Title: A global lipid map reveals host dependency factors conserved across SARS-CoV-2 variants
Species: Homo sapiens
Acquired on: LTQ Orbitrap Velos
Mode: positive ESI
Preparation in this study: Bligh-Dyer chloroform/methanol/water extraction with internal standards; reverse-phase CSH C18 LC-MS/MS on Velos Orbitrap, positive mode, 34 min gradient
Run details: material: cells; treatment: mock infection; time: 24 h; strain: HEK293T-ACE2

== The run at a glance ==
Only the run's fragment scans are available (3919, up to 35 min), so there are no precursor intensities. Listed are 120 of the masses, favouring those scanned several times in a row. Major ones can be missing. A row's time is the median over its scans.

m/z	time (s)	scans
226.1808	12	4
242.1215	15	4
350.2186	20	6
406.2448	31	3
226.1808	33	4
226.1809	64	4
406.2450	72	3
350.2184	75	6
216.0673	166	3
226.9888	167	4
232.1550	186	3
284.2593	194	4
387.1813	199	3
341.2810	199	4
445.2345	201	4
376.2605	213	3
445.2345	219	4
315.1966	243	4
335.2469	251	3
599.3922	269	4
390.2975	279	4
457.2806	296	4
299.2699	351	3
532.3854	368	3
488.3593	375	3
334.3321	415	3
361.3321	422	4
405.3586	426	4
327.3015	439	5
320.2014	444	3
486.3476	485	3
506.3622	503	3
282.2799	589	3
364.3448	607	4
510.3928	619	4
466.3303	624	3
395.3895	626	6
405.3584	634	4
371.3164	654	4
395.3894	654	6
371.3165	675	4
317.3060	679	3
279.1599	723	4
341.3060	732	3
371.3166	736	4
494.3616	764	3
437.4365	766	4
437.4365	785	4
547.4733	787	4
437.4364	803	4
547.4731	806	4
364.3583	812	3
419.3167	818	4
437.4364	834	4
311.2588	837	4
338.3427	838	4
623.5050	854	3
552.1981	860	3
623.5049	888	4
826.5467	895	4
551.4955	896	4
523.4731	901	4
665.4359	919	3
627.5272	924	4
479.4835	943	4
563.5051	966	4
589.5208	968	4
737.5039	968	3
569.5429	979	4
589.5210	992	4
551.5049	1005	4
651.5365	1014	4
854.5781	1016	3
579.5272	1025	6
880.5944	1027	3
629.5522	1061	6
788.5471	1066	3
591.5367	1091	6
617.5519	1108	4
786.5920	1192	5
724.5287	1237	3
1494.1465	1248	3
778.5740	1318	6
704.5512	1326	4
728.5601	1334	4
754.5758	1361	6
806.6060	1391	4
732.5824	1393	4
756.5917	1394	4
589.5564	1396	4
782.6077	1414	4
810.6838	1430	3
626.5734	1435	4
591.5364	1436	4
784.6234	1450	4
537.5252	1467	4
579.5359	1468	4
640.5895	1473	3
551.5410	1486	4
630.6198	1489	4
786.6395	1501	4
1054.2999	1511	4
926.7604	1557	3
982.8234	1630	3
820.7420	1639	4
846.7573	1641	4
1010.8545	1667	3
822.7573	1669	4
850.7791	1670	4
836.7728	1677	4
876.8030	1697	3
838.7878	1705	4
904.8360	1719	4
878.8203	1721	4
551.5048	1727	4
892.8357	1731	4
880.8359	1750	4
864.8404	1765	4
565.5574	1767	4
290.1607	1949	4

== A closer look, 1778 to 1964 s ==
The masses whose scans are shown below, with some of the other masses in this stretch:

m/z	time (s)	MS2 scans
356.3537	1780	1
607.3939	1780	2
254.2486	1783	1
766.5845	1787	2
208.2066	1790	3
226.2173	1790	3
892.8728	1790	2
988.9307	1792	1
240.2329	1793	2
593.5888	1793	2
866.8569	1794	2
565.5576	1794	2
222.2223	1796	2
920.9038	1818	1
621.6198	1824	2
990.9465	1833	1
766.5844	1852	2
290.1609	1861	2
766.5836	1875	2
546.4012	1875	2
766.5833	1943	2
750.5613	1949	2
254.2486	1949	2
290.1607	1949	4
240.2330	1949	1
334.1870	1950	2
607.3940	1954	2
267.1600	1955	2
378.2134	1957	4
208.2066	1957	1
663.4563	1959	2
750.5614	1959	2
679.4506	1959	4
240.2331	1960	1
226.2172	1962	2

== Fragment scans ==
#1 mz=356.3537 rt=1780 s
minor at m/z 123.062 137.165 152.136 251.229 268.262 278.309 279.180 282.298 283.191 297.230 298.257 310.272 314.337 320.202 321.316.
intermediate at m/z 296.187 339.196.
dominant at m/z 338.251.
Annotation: Ion formula probably C22H46NO2+. Much of the strong signal is not assigned to this ion.

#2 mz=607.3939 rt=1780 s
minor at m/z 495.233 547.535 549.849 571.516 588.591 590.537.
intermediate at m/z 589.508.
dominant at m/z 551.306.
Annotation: Ion formula probably C38H56O4P+. A better scan would help confirm this. Much of the strong signal is not assigned to this ion.

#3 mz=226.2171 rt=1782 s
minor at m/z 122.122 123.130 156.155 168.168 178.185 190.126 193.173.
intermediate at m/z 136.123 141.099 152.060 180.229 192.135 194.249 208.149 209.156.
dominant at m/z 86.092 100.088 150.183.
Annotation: Ion formula probably C14H28NO+. Much of the strong signal is not assigned to this ion.

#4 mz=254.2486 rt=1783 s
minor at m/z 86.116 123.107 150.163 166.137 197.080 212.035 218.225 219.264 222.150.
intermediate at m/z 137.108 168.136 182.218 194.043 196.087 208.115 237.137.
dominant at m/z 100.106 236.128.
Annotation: Formula: undetermined. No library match.

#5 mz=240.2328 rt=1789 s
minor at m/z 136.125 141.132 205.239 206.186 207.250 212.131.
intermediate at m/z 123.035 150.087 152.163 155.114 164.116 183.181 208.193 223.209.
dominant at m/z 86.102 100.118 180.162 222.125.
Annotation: Ion formula probably C15H30NO+. Much of the strong signal is not assigned to this ion.

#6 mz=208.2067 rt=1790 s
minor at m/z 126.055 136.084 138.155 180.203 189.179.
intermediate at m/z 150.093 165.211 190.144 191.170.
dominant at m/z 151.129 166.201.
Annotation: Ion formula probably C14H26N+. Much of the strong signal is not assigned to this ion.

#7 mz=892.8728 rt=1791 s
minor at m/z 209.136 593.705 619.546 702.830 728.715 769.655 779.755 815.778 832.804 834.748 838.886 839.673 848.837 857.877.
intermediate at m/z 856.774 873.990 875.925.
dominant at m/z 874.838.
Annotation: Fragments: 779.755 C50H99O5+, 728.715 C45H94NO5+. Ion formula probably C57H114NO5+.

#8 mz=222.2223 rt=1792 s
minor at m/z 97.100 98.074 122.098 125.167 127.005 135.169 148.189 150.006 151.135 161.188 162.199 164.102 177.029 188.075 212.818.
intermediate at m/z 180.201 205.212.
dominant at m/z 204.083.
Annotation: Ion formula probably C15H28N+. Much of the strong signal is not assigned to this ion.

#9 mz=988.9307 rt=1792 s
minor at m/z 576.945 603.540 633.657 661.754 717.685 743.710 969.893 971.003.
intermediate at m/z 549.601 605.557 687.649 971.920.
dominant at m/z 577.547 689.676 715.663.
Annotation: Composition C63H122NO6+; not identified further. (p = 0.95)

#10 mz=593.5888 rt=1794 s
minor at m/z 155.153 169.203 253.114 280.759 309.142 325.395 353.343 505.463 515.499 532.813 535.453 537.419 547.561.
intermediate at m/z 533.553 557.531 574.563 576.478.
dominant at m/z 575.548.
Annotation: Ion formula probably C39H77O3+. A better scan would help confirm this. Much of the strong signal is not assigned to this ion.

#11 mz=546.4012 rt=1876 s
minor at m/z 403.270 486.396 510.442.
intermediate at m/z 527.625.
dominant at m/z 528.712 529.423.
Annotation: Composition C29H56NO8+; not identified further. A better scan would help confirm this. Much of the strong signal is not assigned to this ion.

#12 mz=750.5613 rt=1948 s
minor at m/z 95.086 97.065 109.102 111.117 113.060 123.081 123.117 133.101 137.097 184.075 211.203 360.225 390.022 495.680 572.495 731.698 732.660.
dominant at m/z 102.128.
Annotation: Low-mass fragments fit 123.117 C9H15+, 123.081 C8H11O+, 113.060 C6H9O2+, 102.128 C6H16N+, 97.065 C6H9O+. Formula: undetermined. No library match.

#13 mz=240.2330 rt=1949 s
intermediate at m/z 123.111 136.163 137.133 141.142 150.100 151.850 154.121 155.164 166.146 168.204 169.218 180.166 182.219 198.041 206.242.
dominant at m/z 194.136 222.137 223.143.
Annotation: Ion formula probably C15H30NO+. Much of the strong signal is not assigned to this ion.

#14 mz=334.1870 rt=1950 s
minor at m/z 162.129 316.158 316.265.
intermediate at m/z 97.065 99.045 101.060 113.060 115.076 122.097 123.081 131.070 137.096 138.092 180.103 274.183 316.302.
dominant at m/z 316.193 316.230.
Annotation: Ion formula probably C15H28NO7+. This spectrum alone may not be enough to confirm it. (p = 0.78)

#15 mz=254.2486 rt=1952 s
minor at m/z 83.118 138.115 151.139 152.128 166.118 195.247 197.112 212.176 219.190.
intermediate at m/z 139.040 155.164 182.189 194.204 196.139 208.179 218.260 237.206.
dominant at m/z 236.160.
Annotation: Ion formula probably C16H32NO+. Much of the strong signal is not assigned to this ion.

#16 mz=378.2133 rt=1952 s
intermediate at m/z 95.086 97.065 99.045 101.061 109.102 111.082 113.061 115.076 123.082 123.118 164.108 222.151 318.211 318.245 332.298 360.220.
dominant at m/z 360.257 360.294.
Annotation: Low-mass fragments fit 164.108 C10H14NO+, 123.082 C8H11O+, 109.102 C8H13+, 99.045 C5H7O2+, 95.086 C7H11+. Formula: undetermined. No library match.

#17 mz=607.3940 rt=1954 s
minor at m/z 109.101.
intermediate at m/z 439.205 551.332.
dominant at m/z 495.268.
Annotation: Neutral losses: C4H8 to 551.332. Peaks explained: 551.332 C34H48O4P+, 495.268 C30H40O4P+. C38H56O4P+; most likely C38H55O4P as [M+H]+. No structure assigned. (p = 0.85).
Chance of each structure for C38H55O4P [M+H]+: CC(C)(C)c1ccc(OP(=O)(Oc2ccc(C(C)(C)C)cc2C(C)(C)C)Oc2ccc(C(C)(C)C)cc2C(C)(C)C)cc1 (in silico), p=16%; (2-tert-butylphenyl) bis(2,4-ditert-butylphenyl) phosphate, CC(C)(C)c1ccc(OP(=O)(Oc2ccccc2C(C)(C)C)Oc2ccc(C(C)(C)C)cc2C(C)(C)C)c(C(C)(C)C)c1, p=4%; not listed, p=80%

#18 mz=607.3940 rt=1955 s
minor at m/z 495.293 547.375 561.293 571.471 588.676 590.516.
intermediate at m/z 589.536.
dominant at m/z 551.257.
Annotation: Ion formula probably C38H56O4P+. A better scan would help confirm this. Much of the strong signal is not assigned to this ion.

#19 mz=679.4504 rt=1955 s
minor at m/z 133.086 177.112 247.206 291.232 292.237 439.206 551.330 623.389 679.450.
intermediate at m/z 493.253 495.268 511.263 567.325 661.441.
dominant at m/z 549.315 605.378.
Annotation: Neutral losses: H2O to 661.441. Low-mass fragments fit 133.086 C6H13O3+. Tentative formulas, best first: C44H59N2O4+, score 0.41. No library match.

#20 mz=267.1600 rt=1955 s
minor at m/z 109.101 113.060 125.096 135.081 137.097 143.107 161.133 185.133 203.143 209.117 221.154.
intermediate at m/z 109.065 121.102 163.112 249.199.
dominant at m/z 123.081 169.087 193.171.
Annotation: Neutral losses: CH2O2 + H2O to 203.143, C6H10O4 to 121.102. Fragments: 169.087 C9H13O3+, 123.081 C8H11O+, 121.102 C9H13+, 109.065 C7H9O+. C15H23O4+; most likely C15H22O4 as [M+H]+. No structure assigned. (p = 0.86)

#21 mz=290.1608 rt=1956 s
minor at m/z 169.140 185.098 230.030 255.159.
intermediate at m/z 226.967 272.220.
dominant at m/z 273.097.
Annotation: Composition C13H24NO6+; not identified further. A better scan would help confirm this. Much of the strong signal is not assigned to this ion.

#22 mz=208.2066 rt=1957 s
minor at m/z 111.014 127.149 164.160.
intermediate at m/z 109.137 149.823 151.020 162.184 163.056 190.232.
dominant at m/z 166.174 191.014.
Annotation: Ion formula probably C14H26N+. Much of the strong signal is not assigned to this ion.

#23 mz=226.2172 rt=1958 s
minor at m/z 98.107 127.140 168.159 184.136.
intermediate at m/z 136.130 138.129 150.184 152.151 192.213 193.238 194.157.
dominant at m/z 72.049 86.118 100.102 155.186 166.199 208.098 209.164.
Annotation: Ion formula probably C14H28NO+. A better scan would help confirm this. Much of the strong signal is not assigned to this ion.

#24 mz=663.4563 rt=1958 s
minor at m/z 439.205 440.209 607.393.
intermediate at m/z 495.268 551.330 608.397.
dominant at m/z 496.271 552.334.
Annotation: Fragment formulas: 551.330 C34H48O4P+, 495.268 C30H40O4P+, 439.205 C26H32O4P+. Likely Tris(2,4-di-tert-butylphenyl)phosphate, CC(C)(C)c1ccc(OP(=O)(Oc2ccc(C(C)(C)C)cc2C(C)(C)C)Oc2ccc(C(C)(C)C)cc2C(C)(C)C)c(C(C)(C)C)c1 (C42H63O4P, [M+H]+).

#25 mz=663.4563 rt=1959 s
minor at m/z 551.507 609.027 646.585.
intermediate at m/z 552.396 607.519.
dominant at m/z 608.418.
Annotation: Likely Tris(2,4-di-tert-butylphenyl)phosphate, CC(C)(C)c1ccc(OP(=O)(Oc2ccc(C(C)(C)C)cc2C(C)(C)C)Oc2ccc(C(C)(C)C)cc2C(C)(C)C)c(C(C)(C)C)c1 (C42H63O4P, [M+H]+). (p = 0.77). Class: Organic phosphoric acids and derivatives. A better scan would help confirm this.
Chance of each structure for C42H63O4P [M+H]+: Tris(2,4-di-tert-butylphenyl)phosphate, CC(C)(C)c1ccc(OP(=O)(Oc2ccc(C(C)(C)C)cc2C(C)(C)C)Oc2ccc(C(C)(C)C)cc2C(C)(C)C)c(C(C)(C)C)c1, p=77%; not listed, p=23%

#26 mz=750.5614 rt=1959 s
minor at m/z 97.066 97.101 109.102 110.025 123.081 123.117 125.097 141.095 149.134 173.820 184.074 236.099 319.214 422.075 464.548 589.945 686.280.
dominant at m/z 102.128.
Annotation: Low-mass fragments fit 123.117 C9H15+, 109.102 C8H13+, 102.128 C6H16N+, 97.066 C6H9O+. Formula: undetermined. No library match.

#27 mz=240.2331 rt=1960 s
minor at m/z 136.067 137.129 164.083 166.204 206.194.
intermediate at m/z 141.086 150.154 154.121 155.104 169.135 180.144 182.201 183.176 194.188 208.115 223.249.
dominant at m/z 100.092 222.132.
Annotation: Ion formula probably C15H30NO+. A better scan would help confirm this. Much of the strong signal is not assigned to this ion.

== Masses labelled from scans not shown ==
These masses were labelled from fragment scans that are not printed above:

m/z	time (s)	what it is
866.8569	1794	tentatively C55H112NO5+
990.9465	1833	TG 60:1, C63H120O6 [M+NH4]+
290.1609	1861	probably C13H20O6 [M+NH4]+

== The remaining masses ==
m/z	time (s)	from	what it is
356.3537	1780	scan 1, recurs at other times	tentatively C22H46NO2+ (the spectrum may be mixed) (perhaps background, or a peak's tail)
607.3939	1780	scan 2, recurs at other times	tentatively C38H56O4P+ (the spectrum may be mixed) (perhaps background, or a peak's tail)
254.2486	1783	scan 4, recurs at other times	unknown (perhaps background, or a peak's tail)
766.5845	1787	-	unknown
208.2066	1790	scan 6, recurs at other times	tentatively C14H26N+ (the spectrum may be mixed) (perhaps background, or a peak's tail)
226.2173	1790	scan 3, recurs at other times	tentatively C14H28NO+ (the spectrum may be mixed) (perhaps background, or a peak's tail)
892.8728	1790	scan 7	tentatively C57H114NO5+
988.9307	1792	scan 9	C63H122NO6+
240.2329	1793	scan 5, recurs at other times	tentatively C15H30NO+ (the spectrum may be mixed) (perhaps background, or a peak's tail)
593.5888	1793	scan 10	tentatively C39H77O3+ (the spectrum may be mixed)
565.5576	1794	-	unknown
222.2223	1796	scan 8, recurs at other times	tentatively C15H28N+ (the spectrum may be mixed) (perhaps background, or a peak's tail)
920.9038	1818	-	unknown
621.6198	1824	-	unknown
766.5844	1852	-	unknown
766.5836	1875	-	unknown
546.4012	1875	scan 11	probably C29H56NO8+ (the spectrum may be mixed)
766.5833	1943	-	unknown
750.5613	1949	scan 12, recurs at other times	unknown (perhaps background, or a peak's tail)
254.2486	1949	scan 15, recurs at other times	tentatively C16H32NO+ (the spectrum may be mixed) (perhaps background, or a peak's tail)
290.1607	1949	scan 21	probably C13H24NO6+ (the spectrum may be mixed)
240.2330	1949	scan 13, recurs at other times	tentatively C15H30NO+ (the spectrum may be mixed) (perhaps background, or a peak's tail)
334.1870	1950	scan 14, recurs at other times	tentatively C15H28NO7+ (perhaps background, or a peak's tail)
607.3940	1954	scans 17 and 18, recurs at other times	probably C38H55O4P [M+H]+ (perhaps background, or a peak's tail)
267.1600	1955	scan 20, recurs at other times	probably C15H22O4 [M+H]+ (perhaps background, or a peak's tail)
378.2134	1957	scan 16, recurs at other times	unknown (perhaps background, or a peak's tail)
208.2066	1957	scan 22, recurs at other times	tentatively C14H26N+ (the spectrum may be mixed) (perhaps background, or a peak's tail)
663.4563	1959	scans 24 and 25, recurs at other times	likely Tris(2,4-di-tert-butylphenyl)phosphate, C42H63O4P [M+H]+, usually a lab contaminant (perhaps background, or a peak's tail)
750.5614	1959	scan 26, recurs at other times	unknown (perhaps background, or a peak's tail)
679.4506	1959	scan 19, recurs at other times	unknown (perhaps background, or a peak's tail)
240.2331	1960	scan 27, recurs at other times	tentatively C15H30NO+ (the spectrum may be mixed) (perhaps background, or a peak's tail)
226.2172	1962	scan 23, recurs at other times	tentatively C14H28NO+ (the spectrum may be mixed) (perhaps background, or a peak's tail)